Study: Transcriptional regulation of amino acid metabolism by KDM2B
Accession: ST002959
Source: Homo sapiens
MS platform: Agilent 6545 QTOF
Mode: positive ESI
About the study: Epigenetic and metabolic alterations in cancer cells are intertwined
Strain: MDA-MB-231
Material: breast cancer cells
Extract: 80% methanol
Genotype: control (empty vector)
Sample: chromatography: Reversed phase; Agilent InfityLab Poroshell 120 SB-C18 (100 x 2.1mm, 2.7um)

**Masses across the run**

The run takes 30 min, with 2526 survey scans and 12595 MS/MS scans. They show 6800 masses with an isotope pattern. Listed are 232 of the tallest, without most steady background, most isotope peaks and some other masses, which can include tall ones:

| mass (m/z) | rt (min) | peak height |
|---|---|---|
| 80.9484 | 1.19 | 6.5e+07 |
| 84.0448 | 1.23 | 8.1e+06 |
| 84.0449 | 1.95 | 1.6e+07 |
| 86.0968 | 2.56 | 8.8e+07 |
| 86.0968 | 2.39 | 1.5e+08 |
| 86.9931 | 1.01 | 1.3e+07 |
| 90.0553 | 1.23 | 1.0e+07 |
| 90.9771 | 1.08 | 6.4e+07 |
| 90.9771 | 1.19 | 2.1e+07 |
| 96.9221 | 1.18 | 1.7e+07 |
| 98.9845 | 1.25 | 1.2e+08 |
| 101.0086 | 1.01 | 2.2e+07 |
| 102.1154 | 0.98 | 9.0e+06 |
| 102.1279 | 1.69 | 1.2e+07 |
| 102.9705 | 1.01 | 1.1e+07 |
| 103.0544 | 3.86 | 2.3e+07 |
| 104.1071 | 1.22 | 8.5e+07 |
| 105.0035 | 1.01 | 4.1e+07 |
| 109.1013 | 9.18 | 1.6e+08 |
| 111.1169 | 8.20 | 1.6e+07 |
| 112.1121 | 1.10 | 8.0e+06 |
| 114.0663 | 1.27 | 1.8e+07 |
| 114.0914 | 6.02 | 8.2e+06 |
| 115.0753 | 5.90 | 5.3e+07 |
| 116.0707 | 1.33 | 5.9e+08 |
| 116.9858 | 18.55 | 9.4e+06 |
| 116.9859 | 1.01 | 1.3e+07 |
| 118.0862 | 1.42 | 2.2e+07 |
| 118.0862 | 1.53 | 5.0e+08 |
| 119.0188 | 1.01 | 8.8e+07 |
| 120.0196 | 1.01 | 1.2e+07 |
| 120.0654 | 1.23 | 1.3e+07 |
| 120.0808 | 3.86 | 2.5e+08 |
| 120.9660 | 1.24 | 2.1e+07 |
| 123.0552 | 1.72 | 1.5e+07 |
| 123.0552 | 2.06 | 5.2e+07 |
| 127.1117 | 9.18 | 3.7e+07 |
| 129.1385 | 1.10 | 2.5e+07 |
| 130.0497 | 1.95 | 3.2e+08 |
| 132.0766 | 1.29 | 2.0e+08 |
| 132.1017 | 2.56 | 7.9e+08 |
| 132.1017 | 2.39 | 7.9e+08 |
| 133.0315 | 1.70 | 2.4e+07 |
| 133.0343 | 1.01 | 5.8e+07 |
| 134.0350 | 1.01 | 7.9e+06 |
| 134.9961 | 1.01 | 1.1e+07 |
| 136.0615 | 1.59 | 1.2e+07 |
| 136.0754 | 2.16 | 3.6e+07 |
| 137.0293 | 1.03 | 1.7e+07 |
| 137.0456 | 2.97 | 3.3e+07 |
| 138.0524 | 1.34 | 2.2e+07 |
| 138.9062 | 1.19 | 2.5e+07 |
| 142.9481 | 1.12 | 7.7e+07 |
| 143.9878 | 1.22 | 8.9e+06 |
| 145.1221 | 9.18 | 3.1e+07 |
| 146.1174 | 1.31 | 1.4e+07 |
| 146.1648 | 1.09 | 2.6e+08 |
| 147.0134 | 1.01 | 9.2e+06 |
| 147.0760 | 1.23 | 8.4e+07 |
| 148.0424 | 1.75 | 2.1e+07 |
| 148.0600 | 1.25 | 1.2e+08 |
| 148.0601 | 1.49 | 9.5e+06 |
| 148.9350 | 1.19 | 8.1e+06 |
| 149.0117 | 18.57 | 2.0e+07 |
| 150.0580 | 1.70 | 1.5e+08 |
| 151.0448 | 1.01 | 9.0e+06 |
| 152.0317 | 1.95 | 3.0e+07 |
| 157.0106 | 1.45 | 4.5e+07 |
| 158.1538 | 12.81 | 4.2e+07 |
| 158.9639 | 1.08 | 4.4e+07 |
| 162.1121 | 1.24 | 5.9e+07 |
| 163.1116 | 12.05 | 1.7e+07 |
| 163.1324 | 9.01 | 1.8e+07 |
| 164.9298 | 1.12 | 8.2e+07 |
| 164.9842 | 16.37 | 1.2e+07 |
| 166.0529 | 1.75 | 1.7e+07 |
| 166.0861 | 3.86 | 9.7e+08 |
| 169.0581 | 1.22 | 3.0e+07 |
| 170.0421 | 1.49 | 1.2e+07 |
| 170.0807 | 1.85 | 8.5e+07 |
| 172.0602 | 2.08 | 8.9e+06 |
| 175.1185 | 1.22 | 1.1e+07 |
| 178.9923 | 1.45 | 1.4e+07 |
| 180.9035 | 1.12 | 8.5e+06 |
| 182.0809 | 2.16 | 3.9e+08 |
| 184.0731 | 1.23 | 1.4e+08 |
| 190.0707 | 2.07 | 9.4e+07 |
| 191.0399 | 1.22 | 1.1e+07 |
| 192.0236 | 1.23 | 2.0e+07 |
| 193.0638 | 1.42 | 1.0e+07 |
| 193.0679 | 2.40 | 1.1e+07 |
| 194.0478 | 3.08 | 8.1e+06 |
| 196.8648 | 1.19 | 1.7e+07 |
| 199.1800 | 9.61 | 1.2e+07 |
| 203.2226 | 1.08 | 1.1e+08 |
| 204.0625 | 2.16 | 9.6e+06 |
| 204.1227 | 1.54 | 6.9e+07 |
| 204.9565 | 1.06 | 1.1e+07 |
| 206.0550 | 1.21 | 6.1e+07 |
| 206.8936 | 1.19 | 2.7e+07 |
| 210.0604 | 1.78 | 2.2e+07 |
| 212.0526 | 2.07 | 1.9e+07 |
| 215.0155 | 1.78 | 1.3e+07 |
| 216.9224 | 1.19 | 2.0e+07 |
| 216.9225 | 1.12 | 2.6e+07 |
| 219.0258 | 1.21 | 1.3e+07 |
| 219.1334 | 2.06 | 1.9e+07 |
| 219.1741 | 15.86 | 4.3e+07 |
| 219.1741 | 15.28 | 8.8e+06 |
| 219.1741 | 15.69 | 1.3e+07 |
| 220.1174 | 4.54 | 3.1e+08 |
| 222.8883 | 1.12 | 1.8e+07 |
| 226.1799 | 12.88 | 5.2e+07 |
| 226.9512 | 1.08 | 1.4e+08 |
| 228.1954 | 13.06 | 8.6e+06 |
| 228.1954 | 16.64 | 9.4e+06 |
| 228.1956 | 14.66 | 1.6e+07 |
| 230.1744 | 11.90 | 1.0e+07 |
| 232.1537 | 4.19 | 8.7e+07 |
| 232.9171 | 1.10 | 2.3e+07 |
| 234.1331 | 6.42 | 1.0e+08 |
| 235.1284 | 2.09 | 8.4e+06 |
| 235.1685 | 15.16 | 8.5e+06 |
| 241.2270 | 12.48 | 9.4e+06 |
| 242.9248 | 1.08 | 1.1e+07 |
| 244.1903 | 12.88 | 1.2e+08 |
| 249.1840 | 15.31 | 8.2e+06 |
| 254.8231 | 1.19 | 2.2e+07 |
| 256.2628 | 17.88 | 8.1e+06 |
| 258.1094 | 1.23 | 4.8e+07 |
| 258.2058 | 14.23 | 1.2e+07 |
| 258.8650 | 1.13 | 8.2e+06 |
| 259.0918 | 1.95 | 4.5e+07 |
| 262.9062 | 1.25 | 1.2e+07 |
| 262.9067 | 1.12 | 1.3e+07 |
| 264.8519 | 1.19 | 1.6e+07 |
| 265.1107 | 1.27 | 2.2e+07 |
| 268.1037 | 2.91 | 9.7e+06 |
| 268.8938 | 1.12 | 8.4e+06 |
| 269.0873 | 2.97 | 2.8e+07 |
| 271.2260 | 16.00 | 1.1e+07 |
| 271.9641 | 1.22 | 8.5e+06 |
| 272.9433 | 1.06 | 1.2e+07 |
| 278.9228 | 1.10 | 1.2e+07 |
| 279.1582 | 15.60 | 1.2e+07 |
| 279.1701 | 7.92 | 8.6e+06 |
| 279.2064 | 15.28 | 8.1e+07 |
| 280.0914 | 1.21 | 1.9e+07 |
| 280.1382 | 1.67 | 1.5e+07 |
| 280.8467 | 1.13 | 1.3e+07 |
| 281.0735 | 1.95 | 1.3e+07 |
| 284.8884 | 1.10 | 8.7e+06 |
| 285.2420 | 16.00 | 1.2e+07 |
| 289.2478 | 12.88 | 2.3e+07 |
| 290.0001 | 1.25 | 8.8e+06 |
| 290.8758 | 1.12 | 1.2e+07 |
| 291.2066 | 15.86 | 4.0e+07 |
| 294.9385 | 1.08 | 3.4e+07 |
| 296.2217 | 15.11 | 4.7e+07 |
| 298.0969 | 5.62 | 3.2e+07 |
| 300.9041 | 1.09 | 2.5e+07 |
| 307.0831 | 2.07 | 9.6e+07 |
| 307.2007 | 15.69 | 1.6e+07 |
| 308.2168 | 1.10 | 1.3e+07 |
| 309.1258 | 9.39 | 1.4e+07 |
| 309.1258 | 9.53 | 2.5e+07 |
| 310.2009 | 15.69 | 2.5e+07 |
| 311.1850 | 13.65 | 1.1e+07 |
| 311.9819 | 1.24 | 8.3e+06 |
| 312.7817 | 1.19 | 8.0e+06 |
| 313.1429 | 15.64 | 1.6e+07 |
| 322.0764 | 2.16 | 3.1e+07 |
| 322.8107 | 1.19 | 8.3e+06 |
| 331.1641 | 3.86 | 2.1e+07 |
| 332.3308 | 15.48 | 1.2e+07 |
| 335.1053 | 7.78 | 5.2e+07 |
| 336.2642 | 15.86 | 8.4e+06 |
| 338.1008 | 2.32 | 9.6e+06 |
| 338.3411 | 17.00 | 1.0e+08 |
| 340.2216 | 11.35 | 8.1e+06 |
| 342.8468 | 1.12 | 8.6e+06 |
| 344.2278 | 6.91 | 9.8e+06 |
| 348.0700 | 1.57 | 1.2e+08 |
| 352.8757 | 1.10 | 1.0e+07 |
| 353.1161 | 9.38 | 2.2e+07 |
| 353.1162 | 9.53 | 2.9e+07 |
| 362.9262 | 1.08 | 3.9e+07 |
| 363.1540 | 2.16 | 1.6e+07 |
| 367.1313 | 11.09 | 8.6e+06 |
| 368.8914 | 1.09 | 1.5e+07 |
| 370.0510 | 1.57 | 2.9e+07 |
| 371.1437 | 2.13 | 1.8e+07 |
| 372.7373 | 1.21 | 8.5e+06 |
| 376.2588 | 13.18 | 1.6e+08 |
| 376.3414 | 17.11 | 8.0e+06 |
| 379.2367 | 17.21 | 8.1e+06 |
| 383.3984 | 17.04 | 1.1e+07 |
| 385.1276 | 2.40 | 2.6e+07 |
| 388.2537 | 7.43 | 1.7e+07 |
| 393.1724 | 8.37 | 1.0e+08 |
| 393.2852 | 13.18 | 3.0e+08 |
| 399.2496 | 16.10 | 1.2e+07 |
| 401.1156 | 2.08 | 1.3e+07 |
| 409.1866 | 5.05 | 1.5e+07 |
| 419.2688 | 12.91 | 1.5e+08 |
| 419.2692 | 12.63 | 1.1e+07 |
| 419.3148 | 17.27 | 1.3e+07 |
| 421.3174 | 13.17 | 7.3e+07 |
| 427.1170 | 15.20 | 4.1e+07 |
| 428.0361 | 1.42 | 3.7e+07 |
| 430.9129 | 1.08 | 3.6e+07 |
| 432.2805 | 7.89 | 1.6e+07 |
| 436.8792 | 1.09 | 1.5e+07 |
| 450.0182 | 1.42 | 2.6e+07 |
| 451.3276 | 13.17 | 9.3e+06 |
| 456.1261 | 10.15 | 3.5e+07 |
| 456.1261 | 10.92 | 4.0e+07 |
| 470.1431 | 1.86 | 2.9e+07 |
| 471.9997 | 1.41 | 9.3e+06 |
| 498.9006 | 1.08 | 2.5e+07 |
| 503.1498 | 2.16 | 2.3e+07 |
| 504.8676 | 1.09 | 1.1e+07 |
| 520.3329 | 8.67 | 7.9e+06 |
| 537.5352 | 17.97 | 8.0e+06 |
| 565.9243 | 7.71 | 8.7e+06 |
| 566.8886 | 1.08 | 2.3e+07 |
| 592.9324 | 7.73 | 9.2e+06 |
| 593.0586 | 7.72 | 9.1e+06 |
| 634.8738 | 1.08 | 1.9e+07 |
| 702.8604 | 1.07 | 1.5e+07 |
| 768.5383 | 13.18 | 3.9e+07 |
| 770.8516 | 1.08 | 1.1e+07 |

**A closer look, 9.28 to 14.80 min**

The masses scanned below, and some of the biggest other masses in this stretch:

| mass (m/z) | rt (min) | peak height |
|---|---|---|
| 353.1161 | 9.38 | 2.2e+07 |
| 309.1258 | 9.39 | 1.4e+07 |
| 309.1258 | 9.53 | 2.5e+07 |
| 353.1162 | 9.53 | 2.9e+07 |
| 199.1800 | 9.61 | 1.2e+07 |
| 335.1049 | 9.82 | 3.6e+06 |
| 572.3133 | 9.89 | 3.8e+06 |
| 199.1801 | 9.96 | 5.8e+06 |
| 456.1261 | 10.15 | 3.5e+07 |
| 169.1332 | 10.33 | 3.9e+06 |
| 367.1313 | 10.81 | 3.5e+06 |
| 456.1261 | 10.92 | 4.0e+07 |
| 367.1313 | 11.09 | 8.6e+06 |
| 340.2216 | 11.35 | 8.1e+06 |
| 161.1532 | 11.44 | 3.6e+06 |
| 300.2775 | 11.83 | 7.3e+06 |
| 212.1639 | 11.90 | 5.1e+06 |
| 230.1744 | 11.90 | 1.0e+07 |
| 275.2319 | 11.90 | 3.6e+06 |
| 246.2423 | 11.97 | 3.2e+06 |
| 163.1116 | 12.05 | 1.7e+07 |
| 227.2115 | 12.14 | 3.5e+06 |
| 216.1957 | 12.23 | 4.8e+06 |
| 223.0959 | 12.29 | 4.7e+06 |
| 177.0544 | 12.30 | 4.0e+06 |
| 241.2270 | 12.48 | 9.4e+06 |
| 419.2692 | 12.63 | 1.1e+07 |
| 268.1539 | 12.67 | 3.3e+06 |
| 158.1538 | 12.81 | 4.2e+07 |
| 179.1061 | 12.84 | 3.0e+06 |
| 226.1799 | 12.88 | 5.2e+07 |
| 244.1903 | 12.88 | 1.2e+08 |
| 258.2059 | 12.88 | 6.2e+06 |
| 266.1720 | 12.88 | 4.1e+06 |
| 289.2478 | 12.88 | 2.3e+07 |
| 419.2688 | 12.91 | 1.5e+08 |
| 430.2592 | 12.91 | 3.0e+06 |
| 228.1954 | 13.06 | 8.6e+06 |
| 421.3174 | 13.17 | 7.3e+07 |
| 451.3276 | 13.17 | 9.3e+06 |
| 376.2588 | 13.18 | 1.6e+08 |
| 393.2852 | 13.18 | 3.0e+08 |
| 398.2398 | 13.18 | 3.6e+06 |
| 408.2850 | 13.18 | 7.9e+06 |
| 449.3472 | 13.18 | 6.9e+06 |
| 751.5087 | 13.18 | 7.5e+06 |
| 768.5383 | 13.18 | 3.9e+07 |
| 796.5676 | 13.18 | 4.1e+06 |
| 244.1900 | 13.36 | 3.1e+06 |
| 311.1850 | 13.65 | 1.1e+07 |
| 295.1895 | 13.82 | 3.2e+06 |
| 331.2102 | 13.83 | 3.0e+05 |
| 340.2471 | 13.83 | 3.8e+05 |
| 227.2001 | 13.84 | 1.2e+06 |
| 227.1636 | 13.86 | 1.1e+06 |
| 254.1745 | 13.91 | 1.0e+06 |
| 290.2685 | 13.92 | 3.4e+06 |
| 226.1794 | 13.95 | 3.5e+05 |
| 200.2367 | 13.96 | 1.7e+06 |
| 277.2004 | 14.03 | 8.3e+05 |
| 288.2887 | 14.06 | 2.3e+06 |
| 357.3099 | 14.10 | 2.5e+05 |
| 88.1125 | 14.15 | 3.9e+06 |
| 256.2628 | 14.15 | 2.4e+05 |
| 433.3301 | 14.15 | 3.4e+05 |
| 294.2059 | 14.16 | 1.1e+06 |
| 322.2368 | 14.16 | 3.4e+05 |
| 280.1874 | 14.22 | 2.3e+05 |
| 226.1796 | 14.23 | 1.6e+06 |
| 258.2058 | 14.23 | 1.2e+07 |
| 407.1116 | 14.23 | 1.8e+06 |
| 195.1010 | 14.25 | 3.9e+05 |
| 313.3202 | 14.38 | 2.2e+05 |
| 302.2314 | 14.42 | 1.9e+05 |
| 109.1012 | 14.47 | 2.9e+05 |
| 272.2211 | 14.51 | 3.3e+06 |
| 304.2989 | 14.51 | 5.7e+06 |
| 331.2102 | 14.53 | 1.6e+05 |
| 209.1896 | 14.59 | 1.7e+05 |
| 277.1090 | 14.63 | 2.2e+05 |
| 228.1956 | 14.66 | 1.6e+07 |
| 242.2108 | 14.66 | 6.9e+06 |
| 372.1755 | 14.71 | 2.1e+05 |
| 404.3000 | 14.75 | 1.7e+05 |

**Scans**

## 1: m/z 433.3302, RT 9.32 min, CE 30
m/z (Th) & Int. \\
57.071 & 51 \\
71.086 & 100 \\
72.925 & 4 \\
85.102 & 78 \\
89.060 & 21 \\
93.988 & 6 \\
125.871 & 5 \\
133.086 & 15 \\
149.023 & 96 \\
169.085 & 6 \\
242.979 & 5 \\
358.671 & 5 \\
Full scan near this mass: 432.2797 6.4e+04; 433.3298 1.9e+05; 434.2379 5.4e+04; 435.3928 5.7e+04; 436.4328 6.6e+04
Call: Best ion formula, uncertain: C27H45O4+. This spectrum alone may not be enough to confirm it.
Annotated peaks: 57.071 = C4H9+; 71.086 = C5H11+; 85.102 = C6H13+; 149.023 = C8H5O3+

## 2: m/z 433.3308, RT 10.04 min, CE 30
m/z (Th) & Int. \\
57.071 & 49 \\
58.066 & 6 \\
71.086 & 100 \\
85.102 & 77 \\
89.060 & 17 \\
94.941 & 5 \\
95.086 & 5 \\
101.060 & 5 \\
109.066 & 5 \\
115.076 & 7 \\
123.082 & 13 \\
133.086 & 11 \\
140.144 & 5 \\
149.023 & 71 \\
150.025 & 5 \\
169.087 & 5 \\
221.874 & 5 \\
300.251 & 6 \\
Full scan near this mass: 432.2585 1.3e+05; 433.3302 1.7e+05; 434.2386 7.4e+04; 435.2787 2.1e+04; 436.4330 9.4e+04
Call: Ion C27H45O4+, likely [M+H]+ of C27H44O4; structure open. Likely class: Benzene and substituted derivatives.
Annotated peaks: 57.071 = C4H9+; 71.086 = C5H11+; 85.102 = C6H13+; 95.086 = C7H11+; 101.060 = C5H9O2+; 109.066 = C7H9O+; 115.076 = C6H11O2+; 123.082 = C8H11O+; 169.087 = C9H13O3+
Chance of each structure for C27H44O4 [M+H]+: 14% CC(C)CCCCCCCOC(=O)c1ccccc1C(=O)OCCCCCCC(C)C; 9% 2-O-decyl 1-O-nonyl benzene-1,2-dicarboxylate, CCCCCCCCCCOC(=O)c1ccccc1C(=O)OCCCCCCCCC; 77% none of these

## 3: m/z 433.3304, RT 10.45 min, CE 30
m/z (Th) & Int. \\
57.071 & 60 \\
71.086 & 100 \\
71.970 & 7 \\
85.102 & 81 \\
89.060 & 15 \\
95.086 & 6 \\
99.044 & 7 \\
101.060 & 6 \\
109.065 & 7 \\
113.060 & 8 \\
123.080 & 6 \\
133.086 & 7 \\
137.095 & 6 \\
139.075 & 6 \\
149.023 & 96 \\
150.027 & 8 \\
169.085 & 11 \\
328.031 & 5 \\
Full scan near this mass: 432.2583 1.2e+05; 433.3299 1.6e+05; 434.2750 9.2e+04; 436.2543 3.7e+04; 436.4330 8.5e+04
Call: Ion C27H45O4+, likely [M+H]+ of C27H44O4; structure open. Likely class: Benzene and substituted derivatives.
Annotated peaks: 57.071 = C4H9+; 71.086 = C5H11+; 85.102 = C6H13+; 95.086 = C7H11+; 99.044 = C5H7O2+; 101.060 = C5H9O2+; 109.065 = C7H9O+; 113.060 = C6H9O2+; 123.080 = C8H11O+; 139.075 = C8H11O2+; 149.023 = C8H5O3+
Chance of each structure for C27H44O4 [M+H]+: 14% CC(C)CCCCCCCOC(=O)c1ccccc1C(=O)OCCCCCCC(C)C; 9% 2-O-decyl 1-O-nonyl benzene-1,2-dicarboxylate, CCCCCCCCCCOC(=O)c1ccccc1C(=O)OCCCCCCCCC; 77% none of these

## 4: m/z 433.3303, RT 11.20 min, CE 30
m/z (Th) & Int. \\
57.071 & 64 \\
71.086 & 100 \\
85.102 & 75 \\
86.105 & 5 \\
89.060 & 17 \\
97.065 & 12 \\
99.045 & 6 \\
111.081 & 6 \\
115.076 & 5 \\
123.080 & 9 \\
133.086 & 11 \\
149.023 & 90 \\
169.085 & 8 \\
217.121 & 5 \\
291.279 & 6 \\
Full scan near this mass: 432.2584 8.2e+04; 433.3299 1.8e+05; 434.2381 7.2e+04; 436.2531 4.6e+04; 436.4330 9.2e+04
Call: Ion C27H45O4+, likely [M+H]+ of C27H44O4; structure open.
Annotated peaks: 57.071 = C4H9+; 71.086 = C5H11+; 85.102 = C6H13+; 97.065 = C6H9O+; 99.045 = C5H7O2+; 111.081 = C7H11O+; 115.076 = C6H11O2+; 123.080 = C8H11O+; 149.023 = C8H5O3+
Chance of each structure for C27H44O4 [M+H]+: 14% CC(C)CCCCCCCOC(=O)c1ccccc1C(=O)OCCCCCCC(C)C; 9% 2-O-decyl 1-O-nonyl benzene-1,2-dicarboxylate, CCCCCCCCCCOC(=O)c1ccccc1C(=O)OCCCCCCCCC; 77% none of these

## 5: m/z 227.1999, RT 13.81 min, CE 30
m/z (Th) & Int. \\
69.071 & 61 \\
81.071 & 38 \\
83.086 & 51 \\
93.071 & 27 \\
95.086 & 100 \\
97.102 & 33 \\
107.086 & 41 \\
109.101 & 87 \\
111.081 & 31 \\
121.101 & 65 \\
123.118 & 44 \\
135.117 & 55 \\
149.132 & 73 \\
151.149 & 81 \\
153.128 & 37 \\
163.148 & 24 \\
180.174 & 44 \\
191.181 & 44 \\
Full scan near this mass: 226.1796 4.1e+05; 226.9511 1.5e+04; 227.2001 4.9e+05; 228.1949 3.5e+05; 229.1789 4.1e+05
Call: Ion C14H27O2+, likely [M+H]+ of C14H26O2; structure open.
Annotated peaks: 69.071 = C5H9+; 81.071 = C6H9+; 83.086 = C6H11+; 93.071 = C7H9+; 95.086 = C7H11+; 97.102 = C7H13+; 107.086 = C8H11+; 109.101 = C8H13+; 111.081 = C7H11O+; 121.101 = C9H13+; 123.118 = C9H15+; 151.149 = C11H19+ (loss of C3H8O2); 153.128 = C10H17O+ (loss of C4H10O); 163.148 = C12H19+; 191.181 = C14H23+ (loss of 2 H2O)

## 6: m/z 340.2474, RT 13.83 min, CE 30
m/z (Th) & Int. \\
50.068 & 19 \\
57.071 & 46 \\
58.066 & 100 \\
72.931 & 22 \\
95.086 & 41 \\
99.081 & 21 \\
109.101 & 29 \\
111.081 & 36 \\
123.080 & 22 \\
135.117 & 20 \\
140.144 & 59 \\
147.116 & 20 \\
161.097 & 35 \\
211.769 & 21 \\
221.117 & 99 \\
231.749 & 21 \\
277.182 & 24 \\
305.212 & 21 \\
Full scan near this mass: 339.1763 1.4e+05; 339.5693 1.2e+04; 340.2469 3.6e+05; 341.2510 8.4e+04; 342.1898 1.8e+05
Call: Composition C19H34NO4+; not identified further.
Annotated peaks: 57.071 = C4H9+; 95.086 = C7H11+; 99.081 = C6H11O+; 109.101 = C8H13+; 111.081 = C7H11O+; 123.080 = C8H11O+; 135.117 = C10H15+; 161.097 = C11H13O+; 305.212 = C19H29O3+ (loss of H2O + NH3)

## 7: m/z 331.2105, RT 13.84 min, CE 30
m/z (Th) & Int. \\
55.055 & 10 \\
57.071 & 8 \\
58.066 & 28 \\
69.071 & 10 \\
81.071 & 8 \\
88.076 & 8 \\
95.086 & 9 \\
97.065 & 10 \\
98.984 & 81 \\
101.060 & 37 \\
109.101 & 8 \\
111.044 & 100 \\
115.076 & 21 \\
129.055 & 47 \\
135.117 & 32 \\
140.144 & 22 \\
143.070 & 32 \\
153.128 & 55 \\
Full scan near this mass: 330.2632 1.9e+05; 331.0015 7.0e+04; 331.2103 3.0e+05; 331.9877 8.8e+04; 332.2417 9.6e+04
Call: Ion C17H31O6+, likely [M+H]+ of C17H30O6; structure open. Likely class: Fatty Acyls.
Annotated peaks: 55.055 = C4H7+; 57.071 = C4H9+; 69.071 = C5H9+; 81.071 = C6H9+; 95.086 = C7H11+; 97.065 = C6H9O+; 101.060 = C5H9O2+; 109.101 = C8H13+; 111.044 = C6H7O2+; 115.076 = C6H11O2+; 129.055 = C6H9O3+; 135.117 = C10H15+; 143.070 = C7H11O3+; 153.128 = C10H17O+

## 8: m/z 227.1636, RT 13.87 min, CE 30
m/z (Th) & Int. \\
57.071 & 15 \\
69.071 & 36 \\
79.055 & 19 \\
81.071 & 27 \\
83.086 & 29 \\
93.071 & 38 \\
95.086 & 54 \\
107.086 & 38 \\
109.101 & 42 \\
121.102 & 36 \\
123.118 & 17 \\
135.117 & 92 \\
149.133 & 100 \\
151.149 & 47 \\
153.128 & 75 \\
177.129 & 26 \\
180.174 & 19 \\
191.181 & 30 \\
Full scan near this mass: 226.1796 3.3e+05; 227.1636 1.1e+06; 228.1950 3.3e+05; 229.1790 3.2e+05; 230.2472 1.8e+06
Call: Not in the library, but it fragments like Methyl jasmonate (CCC=CCC1C(=O)CCC1CC(=O)OC) offset by +2.0157 = +H2. Likely C13H22O3, observed as [M+H]+. The scaffold is a hypothesis.
Annotated peaks: 57.071 = C4H9+; 69.071 = C5H9+; 79.055 = C6H7+; 81.071 = C6H9+; 83.086 = C6H11+; 93.071 = C7H9+; 95.086 = C7H11+; 107.086 = C8H11+; 109.101 = C8H13+; 121.102 = C9H13+; 123.118 = C9H15+; 135.117 = C10H15+ (loss of C3H8O3); 149.133 = C11H17+ (loss of C2H6O3); 153.128 = C10H17O+ (loss of C3H6O2); 177.129 = C12H17O+

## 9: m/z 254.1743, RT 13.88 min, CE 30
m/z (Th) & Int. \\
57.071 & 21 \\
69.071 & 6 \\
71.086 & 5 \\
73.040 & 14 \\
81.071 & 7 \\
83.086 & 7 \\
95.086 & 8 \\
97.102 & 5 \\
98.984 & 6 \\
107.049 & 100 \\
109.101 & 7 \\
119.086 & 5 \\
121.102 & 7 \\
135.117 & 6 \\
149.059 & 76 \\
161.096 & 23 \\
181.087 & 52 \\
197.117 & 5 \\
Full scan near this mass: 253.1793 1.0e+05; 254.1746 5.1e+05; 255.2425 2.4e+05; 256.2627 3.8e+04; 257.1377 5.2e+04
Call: Ion C14H24NO3+, likely [M+NH4]+ of C14H20O3; structure open.
Annotated peaks: 57.071 = C4H9+; 69.071 = C5H9+; 71.086 = C5H11+; 81.071 = C6H9+; 83.086 = C6H11+; 95.086 = C7H11+; 97.102 = C7H13+; 107.049 = C7H7O+; 109.101 = C8H13+; 119.086 = C9H11+; 121.102 = C9H13+; 135.117 = C10H15+; 161.096 = C11H13O+; 181.087 = C10H13O3+ (loss of C4H11N); 197.117 = C11H17O3+ (loss of C3H7N)
Chance of each structure for C14H20O3 [M+NH4]+: 29% methyl 3-[4-[(2-methylpropan-2-yl)oxy]phenyl]propanoate, COC(=O)CCc1ccc(OC(C)(C)C)cc1; 71% none of these

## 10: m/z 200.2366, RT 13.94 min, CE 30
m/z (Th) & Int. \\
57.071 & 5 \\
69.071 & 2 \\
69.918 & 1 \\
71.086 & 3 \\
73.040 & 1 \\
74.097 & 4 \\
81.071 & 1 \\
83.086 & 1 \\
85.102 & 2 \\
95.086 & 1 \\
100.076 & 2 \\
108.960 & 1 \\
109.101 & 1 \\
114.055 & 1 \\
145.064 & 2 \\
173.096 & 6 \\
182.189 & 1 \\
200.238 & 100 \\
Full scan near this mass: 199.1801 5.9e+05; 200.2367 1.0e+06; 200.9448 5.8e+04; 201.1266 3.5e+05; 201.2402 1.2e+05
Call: Composition C13H30N+; not identified further.

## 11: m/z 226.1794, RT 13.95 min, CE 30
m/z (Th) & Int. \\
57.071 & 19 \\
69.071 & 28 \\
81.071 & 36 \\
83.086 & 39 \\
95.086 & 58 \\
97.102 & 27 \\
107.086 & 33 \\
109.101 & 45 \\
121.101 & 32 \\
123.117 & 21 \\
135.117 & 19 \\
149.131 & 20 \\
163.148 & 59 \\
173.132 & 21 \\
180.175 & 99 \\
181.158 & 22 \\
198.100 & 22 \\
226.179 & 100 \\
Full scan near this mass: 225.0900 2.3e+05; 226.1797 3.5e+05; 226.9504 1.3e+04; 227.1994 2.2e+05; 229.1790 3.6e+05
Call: Mass differences fit CH3NO to 181.158, CH2O2 to 180.175, C3H9NO2 to 135.117. Tentative formulas, best first: C13H24NO2+, score 0.92. Top candidate: [M+H]+ of C13H23NO2. Assuming C13H24NO2+: assigned product ions: 180.175 C12H22N+, 173.132 C13H17+, 163.148 C12H19+, 135.117 C10H15+, 123.117 C9H15+, 121.101 C9H13+, 109.101 C8H13+, 107.086 C8H11+, 97.102 C7H13+, 95.086 C7H11+, 83.086 C6H11+, 81.071 C6H9+, 69.071 C5H9+, 57.071 C4H9+. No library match.

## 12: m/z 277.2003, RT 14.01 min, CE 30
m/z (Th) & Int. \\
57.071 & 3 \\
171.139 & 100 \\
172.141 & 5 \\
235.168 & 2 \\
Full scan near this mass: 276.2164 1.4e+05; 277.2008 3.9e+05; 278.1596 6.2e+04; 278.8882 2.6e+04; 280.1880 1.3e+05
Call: Ion C14H29O5+, likely [M+H]+ of C14H28O5; structure open. Likely class: Fatty Acyls.
Annotated peaks: 171.139 = C10H19O2+
Chance of each structure for C14H28O5 [M+H]+: 46% 2-[2-(2-hydroxyethoxy)ethoxy]ethyl octanoate, CCCCCCCC(=O)OCCOCCOCCO; 54% none of these

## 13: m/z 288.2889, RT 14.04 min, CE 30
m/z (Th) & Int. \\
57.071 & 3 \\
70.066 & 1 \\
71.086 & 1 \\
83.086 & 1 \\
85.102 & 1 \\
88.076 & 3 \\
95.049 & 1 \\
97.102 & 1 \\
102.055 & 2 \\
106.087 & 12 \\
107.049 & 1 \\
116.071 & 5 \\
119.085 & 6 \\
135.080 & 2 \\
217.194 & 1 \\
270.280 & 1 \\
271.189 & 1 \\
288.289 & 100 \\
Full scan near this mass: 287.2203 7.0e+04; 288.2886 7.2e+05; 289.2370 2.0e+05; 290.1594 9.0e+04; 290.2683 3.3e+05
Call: Composition C17H38NO2+; not identified further.
Annotated peaks: 57.071 = C4H9+; 70.066 = C4H8N+; 71.086 = C5H11+; 83.086 = C6H11+; 85.102 = C6H13+; 88.076 = C4H10NO+; 97.102 = C7H13+; 106.087 = C4H12NO2+; 270.280 = C17H36NO+ (loss of H2O); 288.289 = C17H38NO2+ precursor

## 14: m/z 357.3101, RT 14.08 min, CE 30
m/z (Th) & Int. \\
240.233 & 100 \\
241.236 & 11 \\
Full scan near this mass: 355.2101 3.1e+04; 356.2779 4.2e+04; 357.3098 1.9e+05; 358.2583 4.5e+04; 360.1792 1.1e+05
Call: Composition C20H41N2O3+; not identified further.
Annotated peaks: 240.233 = C15H30NO+
Chance of each structure: 13% CCCCCCCCCCCC(=O)NCCC[N+](C)(C)CC(=O)OC as [M]+; 3% CCCCCCCCCCCC(=O)NCCC[N+](C)(C)CCC(=O)[O-] as [M+H]+ (in silico); 84% none of these

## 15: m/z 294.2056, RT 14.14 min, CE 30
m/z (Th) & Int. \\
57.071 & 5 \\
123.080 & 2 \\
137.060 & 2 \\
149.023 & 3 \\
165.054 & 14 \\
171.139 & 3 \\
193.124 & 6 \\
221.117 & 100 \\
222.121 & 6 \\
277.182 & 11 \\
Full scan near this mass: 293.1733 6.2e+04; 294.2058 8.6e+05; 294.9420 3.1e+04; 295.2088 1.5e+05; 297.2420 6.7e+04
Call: Ion C17H28NO3+, likely [M+NH4]+ of C17H24O3; structure open.
Annotated peaks: 57.071 = C4H9+; 165.054 = C9H9O3+; 193.124 = C12H17O2+; 221.117 = C13H17O3+ (loss of C4H11N)

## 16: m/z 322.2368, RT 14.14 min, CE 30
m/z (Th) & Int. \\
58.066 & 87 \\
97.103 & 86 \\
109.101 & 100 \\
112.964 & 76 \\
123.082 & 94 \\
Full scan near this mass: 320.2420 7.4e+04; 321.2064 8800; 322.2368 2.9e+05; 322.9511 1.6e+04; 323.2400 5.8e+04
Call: Composition C19H32NO3+; not identified further.
Annotated peaks: 58.066 = C3H8N+; 109.101 = C8H13+; 123.082 = C8H11O+
Chance of each structure for C19H31NO3 [M+H]+: 37% CC#CC(O)(C(=O)OC1CC(C)N(C)C(C)(C)C1)C1CCCC1; 63% none of these

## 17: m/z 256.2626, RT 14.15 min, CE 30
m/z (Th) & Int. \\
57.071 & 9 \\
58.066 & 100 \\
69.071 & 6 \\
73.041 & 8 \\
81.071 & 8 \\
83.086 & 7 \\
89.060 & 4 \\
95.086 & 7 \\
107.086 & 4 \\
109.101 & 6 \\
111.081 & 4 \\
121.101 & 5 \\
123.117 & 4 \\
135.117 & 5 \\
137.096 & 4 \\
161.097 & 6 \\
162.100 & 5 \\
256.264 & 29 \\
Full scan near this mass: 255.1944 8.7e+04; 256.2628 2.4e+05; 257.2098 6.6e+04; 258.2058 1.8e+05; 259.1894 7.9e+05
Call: Composition C16H34NO+; not identified further.
Annotated peaks: 57.071 = C4H9+; 69.071 = C5H9+; 81.071 = C6H9+; 83.086 = C6H11+; 95.086 = C7H11+; 107.086 = C8H11+; 109.101 = C8H13+; 111.081 = C7H11O+; 121.101 = C9H13+; 123.117 = C9H15+; 135.117 = C10H15+; 256.264 = C16H34NO+ precursor

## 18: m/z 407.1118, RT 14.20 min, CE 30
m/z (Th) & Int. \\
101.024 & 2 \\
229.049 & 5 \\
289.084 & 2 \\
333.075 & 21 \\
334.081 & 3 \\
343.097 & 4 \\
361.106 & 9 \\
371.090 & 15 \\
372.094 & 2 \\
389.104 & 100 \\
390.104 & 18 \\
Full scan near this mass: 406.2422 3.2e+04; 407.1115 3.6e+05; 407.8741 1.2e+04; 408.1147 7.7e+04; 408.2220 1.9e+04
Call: Ion C23H19O7+, likely [M+H]+ of C23H18O7; structure open.
Annotated peaks: 389.104 = C23H17O6+ (loss of H2O)
Chance of each structure for C23H18O7 [M+H]+: 19% O=C(O)CCC(=O)c1ccc(Oc2ccc(Oc3ccc(C(=O)O)cc3)cc2)cc1 (in silico); 81% none of these

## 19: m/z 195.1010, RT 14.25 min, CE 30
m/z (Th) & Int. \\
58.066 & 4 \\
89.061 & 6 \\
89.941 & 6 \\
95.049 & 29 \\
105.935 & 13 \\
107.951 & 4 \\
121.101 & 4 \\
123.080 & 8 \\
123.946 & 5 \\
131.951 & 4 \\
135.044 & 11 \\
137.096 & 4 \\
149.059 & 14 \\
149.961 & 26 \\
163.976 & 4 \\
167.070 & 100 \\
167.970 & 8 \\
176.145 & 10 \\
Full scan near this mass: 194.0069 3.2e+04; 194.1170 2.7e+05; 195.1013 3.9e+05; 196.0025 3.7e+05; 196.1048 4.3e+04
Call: Composition C11H15O3+; not identified further.
Annotated peaks: 95.049 = C6H7O+; 121.101 = C9H13+ (loss of C2H2O3); 123.080 = C8H11O+ (loss of C3H4O2); 135.044 = C8H7O2+ (loss of C3H8O); 137.096 = C9H13O+ (loss of C2H2O2); 149.059 = C9H9O2+ (loss of C2H6O); 167.070 = C9H11O3+ (loss of C2H4)
Chance of each structure for C11H14O3 [M+H]+: 26% Butyl paraben, CCCCOC(=O)c1ccc(O)cc1; 15% Ethyl 4-ethoxybenzoate, CCOC(=O)c1ccc(OCC)cc1; 59% none of these

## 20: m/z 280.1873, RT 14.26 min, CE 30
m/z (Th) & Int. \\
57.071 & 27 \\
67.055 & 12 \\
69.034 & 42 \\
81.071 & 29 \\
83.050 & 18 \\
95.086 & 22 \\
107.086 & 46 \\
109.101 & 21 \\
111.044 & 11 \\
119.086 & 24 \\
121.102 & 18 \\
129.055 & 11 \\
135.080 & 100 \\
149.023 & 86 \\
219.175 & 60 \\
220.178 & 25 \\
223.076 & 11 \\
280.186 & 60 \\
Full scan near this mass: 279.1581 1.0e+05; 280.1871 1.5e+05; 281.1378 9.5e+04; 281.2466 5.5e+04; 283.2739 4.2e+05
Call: Small ions: 129.055 C6H9O3+, 109.101 C8H13+, 95.086 C7H11+, 81.071 C6H9+, 69.034 C4H5O+. No confident formula. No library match.

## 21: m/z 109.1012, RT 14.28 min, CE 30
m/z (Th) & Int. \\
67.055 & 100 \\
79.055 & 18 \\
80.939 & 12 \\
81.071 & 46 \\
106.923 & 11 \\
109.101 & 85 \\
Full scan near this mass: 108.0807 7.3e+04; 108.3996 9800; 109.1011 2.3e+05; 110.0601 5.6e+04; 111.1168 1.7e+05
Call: Composition C8H13+; not identified further.
Annotated peaks: 67.055 = C5H7+ (loss of C3H6); 79.055 = C6H7+ (loss of C2H6); 81.071 = C6H9+ (loss of C2H4); 109.101 = C8H13+ precursor

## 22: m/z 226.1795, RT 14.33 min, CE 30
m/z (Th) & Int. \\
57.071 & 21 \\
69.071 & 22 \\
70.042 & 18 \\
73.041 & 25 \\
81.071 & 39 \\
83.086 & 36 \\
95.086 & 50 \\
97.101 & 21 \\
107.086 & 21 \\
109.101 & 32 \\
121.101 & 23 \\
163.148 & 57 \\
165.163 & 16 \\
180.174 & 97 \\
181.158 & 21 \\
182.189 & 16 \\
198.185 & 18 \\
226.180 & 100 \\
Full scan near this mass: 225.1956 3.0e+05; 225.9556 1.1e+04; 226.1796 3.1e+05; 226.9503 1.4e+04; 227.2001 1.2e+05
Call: Composition C13H24NO2+; not identified further.
Annotated peaks: 57.071 = C4H9+; 69.071 = C5H9+; 81.071 = C6H9+; 83.086 = C6H11+; 95.086 = C7H11+; 97.101 = C7H13+; 107.086 = C8H11+; 109.101 = C8H13+; 121.101 = C9H13+; 163.148 = C12H19+ (loss of CH5NO2); 165.163 = C12H21+ (loss of CH3NO2); 180.174 = C12H22N+ (loss of CH2O2); 198.185 = C12H24NO+ (loss of CO); 226.180 = C13H24NO2+ precursor

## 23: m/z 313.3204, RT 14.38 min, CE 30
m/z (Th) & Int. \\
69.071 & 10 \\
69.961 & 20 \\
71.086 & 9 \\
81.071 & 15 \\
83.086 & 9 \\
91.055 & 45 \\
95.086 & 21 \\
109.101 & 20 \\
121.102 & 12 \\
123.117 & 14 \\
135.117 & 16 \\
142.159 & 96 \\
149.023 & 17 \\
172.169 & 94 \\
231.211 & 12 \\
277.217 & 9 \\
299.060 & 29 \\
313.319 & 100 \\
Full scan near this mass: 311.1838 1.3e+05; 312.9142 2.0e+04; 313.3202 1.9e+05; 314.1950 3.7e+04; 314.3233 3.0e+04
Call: Small ions: 142.159 C9H20N+, 109.101 C8H13+, 95.086 C7H11+, 91.055 C7H7+, 83.086 C6H11+, 81.071 C6H9+, 71.086 C5H11+, 69.071 C5H9+. Commonly read as 91.055 (benzyl or tropylium), though other structures fit. No confident formula. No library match.

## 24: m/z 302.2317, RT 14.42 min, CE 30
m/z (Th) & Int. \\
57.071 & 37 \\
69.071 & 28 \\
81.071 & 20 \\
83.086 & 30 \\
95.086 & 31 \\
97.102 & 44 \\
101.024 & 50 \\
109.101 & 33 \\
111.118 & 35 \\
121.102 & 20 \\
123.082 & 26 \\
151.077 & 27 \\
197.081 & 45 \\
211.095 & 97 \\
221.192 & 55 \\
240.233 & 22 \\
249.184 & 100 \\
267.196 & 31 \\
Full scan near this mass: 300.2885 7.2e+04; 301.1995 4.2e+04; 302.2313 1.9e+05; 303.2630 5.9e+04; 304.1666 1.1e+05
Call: Composition C16H32NO4+; not identified further.
Annotated peaks: 57.071 = C4H9+; 69.071 = C5H9+; 81.071 = C6H9+; 83.086 = C6H11+; 95.086 = C7H11+; 97.102 = C7H13+; 101.024 = C4H5O3+; 109.101 = C8H13+; 111.118 = C8H15+; 121.102 = C9H13+; 123.082 = C8H11O+; 151.077 = C9H11O2+; 240.233 = C15H30NO+ (loss of CH2O3); 267.196 = C16H27O3+ (loss of H2O + NH3)

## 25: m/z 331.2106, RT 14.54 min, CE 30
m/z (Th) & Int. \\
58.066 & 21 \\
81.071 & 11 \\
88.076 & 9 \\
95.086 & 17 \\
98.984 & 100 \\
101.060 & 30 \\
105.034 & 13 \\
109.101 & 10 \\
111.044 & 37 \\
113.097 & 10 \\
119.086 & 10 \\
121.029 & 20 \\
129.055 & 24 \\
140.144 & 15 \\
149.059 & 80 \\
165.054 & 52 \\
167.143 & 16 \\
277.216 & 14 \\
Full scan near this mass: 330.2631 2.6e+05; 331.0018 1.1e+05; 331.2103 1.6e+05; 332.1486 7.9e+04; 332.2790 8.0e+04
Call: Best ion formula, uncertain: C17H31O6+. This spectrum alone may not be enough to confirm it.
Annotated peaks: 81.071 = C6H9+; 95.086 = C7H11+; 101.060 = C5H9O2+; 105.034 = C7H5O+; 109.101 = C8H13+; 111.044 = C6H7O2+; 113.097 = C7H13O+; 119.086 = C9H11+; 121.029 = C7H5O2+; 129.055 = C6H9O3+; 149.059 = C9H9O2+; 165.054 = C9H9O3+; 167.143 = C11H19O+

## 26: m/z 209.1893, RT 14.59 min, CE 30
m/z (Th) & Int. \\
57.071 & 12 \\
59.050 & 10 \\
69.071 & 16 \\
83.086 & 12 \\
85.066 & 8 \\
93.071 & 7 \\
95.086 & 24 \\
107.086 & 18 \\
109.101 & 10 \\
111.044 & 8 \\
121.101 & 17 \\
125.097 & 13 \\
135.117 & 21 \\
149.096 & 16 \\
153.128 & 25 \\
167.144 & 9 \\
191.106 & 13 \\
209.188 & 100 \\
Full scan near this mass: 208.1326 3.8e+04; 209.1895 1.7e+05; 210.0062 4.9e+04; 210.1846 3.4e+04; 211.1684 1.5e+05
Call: Mass differences fit C3H6 to 167.144, C4H8 to 153.128. Small ions: 167.144 C11H19O+, 153.128 C10H17O+, 135.117 C10H15+, 125.097 C8H13O+, 109.101 C8H13+, 107.086 C8H11+, 95.086 C7H11+, 93.071 C7H9+, 83.086 C6H11+, 69.071 C5H9+. No confident formula. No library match.

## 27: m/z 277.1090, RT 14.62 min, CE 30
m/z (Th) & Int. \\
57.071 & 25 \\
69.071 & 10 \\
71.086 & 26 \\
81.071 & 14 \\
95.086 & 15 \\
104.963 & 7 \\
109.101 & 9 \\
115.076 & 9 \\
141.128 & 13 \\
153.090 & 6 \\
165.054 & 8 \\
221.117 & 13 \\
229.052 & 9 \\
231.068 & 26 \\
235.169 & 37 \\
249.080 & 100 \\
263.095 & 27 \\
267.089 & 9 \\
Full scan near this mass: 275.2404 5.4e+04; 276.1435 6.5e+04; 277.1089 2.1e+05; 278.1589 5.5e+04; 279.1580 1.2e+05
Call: Mass differences fit C2H4 to 249.080, C2H6O to 231.068. Small ions: 141.128 C9H17O+, 109.101 C8H13+, 95.086 C7H11+, 81.071 C6H9+, 69.071 C5H9+. No confident formula. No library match.

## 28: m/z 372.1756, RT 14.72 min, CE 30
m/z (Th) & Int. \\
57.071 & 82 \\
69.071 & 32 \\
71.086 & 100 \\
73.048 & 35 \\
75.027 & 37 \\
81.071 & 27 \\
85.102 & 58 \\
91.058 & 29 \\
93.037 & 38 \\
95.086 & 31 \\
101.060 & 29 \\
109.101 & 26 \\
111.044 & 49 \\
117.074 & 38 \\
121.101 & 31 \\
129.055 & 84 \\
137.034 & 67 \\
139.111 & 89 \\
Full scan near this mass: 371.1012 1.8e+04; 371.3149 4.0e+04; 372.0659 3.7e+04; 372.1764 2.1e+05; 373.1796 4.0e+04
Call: Small ions: 129.055 C6H9O3+, 111.044 C6H7O2+, 109.101 C8H13+, 101.060 C5H9O2+, 95.086 C7H11+, 85.102 C6H13+, 81.071 C6H9+, 71.086 C5H11+, 69.071 C5H9+. Tentative formulas, best first: C16H26N3O7+, score 0.44. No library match.

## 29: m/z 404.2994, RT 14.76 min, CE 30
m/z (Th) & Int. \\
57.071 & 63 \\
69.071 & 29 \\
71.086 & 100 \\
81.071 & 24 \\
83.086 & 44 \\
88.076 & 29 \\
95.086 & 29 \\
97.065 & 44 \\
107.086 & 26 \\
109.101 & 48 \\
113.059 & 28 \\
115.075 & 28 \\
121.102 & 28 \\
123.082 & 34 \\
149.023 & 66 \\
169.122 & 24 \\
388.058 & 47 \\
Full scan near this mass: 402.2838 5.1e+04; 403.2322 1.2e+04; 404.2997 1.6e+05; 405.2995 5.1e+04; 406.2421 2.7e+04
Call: Best ion formula, uncertain: C21H42NO6+.
Annotated peaks: 57.071 = C4H9+; 69.071 = C5H9+; 71.086 = C5H11+; 81.071 = C6H9+; 83.086 = C6H11+; 88.076 = C4H10NO+; 95.086 = C7H11+; 97.065 = C6H9O+; 107.086 = C8H11+; 109.101 = C8H13+; 115.075 = C6H11O2+; 121.102 = C9H13+; 123.082 = C8H11O+; 149.023 = C8H5O3+; 169.122 = C10H17O2+

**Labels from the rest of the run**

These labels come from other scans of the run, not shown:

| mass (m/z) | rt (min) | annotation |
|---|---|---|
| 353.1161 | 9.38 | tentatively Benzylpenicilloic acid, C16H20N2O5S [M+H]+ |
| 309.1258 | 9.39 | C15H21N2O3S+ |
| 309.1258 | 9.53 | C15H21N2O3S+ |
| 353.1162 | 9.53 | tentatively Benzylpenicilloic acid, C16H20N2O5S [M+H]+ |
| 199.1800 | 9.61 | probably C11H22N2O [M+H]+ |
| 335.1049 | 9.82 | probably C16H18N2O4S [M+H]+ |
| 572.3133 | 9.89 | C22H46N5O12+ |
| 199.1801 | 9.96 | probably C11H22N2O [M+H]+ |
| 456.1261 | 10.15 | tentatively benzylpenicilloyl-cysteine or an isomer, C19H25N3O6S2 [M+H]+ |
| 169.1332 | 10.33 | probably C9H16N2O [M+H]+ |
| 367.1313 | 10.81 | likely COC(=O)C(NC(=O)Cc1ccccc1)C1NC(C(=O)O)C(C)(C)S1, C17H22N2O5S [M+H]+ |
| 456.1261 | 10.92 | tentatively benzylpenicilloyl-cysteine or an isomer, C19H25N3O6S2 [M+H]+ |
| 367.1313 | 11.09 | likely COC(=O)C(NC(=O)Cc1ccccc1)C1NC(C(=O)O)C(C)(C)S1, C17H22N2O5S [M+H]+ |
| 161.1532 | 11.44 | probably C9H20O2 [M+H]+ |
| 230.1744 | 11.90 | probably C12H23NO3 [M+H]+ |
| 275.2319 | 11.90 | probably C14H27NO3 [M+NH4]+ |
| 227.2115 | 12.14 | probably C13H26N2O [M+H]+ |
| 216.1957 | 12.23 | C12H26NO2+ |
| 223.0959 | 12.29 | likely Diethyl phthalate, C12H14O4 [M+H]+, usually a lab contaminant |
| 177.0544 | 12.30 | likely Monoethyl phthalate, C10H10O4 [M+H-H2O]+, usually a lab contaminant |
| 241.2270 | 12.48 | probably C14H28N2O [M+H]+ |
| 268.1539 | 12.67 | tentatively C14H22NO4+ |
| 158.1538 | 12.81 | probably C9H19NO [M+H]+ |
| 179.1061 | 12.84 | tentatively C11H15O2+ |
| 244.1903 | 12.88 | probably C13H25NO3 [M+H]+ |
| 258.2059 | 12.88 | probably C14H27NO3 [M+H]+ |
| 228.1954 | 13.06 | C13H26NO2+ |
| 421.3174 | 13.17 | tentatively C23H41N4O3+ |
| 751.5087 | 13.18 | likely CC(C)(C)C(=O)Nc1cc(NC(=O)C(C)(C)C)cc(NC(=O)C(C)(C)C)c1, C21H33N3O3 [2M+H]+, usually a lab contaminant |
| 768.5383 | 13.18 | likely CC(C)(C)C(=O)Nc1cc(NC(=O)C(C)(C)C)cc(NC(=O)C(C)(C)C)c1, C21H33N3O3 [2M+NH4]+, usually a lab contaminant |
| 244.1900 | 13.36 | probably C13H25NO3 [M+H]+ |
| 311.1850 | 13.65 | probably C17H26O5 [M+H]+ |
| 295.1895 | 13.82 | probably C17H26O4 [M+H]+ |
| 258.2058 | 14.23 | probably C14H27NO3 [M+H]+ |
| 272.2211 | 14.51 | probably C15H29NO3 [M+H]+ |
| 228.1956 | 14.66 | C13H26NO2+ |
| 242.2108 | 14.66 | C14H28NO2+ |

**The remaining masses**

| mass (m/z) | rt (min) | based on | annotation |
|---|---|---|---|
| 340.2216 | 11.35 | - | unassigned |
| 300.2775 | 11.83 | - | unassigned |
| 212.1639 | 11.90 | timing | probably [M+H-H2O]+ of the molecule that gives 230.1744 (C12H23NO3) |
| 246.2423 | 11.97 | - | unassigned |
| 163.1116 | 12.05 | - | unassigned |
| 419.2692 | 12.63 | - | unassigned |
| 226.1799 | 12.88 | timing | probably [M+H-H2O]+ of the molecule that gives 244.1903 (C13H25NO3) |
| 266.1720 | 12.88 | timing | probably [M+Na]+ of the molecule that gives 244.1903 (C13H25NO3) |
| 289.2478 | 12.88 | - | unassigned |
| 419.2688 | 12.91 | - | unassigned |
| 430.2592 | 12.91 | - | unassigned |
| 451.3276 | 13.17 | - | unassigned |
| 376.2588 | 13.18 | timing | probably [M+H]+ of the molecule that gives 768.5383 (C21H33N3O3), usually a lab contaminant |
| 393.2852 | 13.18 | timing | probably [M+NH4]+ of the molecule that gives 768.5383 (C21H33N3O3), usually a lab contaminant |
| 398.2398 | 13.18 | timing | probably [M+Na]+ of the molecule that gives 751.5087 (C21H33N3O3), usually a lab contaminant |
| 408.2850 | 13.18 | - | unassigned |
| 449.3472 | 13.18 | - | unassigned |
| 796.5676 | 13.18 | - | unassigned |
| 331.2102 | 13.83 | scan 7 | probably C17H30O6 [M+H]+ |
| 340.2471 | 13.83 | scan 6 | C19H34NO4+ |
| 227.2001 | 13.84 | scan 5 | probably C14H26O2 [M+H]+ |
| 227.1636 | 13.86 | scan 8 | probably C13H22O3 [M+H]+ |
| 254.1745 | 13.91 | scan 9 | probably C14H20O3 [M+NH4]+ |
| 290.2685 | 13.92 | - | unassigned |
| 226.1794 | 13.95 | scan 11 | unassigned |
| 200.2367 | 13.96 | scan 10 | probably C13H30N+ |
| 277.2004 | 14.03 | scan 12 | probably C14H28O5 [M+H]+ |
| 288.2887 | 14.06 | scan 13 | C17H38NO2+ |
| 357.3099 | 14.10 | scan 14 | C20H41N2O3+ |
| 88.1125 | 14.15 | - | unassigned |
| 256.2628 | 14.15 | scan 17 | C16H34NO+ |
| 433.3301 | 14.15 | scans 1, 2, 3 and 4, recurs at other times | probably C27H44O4 [M+H]+ (perhaps background, or a peak's tail) |
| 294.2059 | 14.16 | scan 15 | probably C17H24O3 [M+NH4]+ |
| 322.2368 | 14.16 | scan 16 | C19H32NO3+ |
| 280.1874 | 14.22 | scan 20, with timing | probably [M+Na]+ of the molecule that gives 258.2058 (C14H27NO3) |
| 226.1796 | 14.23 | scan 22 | C13H24NO2+ |
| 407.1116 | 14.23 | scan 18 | probably C23H18O7 [M+H]+ |
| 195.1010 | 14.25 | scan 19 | C11H15O3+ |
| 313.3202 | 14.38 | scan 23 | unassigned |
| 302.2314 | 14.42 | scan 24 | C16H32NO4+ |
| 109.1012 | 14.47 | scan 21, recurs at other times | C8H13+ (perhaps background, or a peak's tail) |
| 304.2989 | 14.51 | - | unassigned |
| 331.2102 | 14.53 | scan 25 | tentatively C17H31O6+ |
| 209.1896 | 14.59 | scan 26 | unassigned |
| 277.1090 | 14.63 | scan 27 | unassigned |
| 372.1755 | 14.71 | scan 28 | unassigned |
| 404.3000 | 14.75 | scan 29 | tentatively C21H42NO6+ |

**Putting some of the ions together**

- At 11.90 min, 2 masses probably come from one molecule, C12H23NO3: 230.1744 [M+H]+ and 212.1639 [M+H-H2O]+.
- At 12.88 min, 3 masses probably come from one molecule, C13H25NO3: 244.1903 [M+H]+, 266.1720 [M+Na]+ and 226.1799 [M+H-H2O]+.
- At 13.18 min, 3 masses probably come from one molecule, likely CC(C)(C)C(=O)Nc1cc(NC(=O)C(C)(C)C)cc(NC(=O)C(C)(C)C)c1 (C21H33N3O3), usually a lab contaminant: 768.5383 [2M+NH4]+, 376.2588 [M+H]+ and 393.2852 [M+NH4]+.
- At 13.18 min, 2 masses probably come from one molecule, likely CC(C)(C)C(=O)Nc1cc(NC(=O)C(C)(C)C)cc(NC(=O)C(C)(C)C)c1 (C21H33N3O3), usually a lab contaminant: 751.5087 [2M+H]+ and 398.2398 [M+Na]+.
- At 14.23 min, 2 masses probably come from one molecule, C14H27NO3: 258.2058 [M+H]+ and 280.1874 [M+Na]+.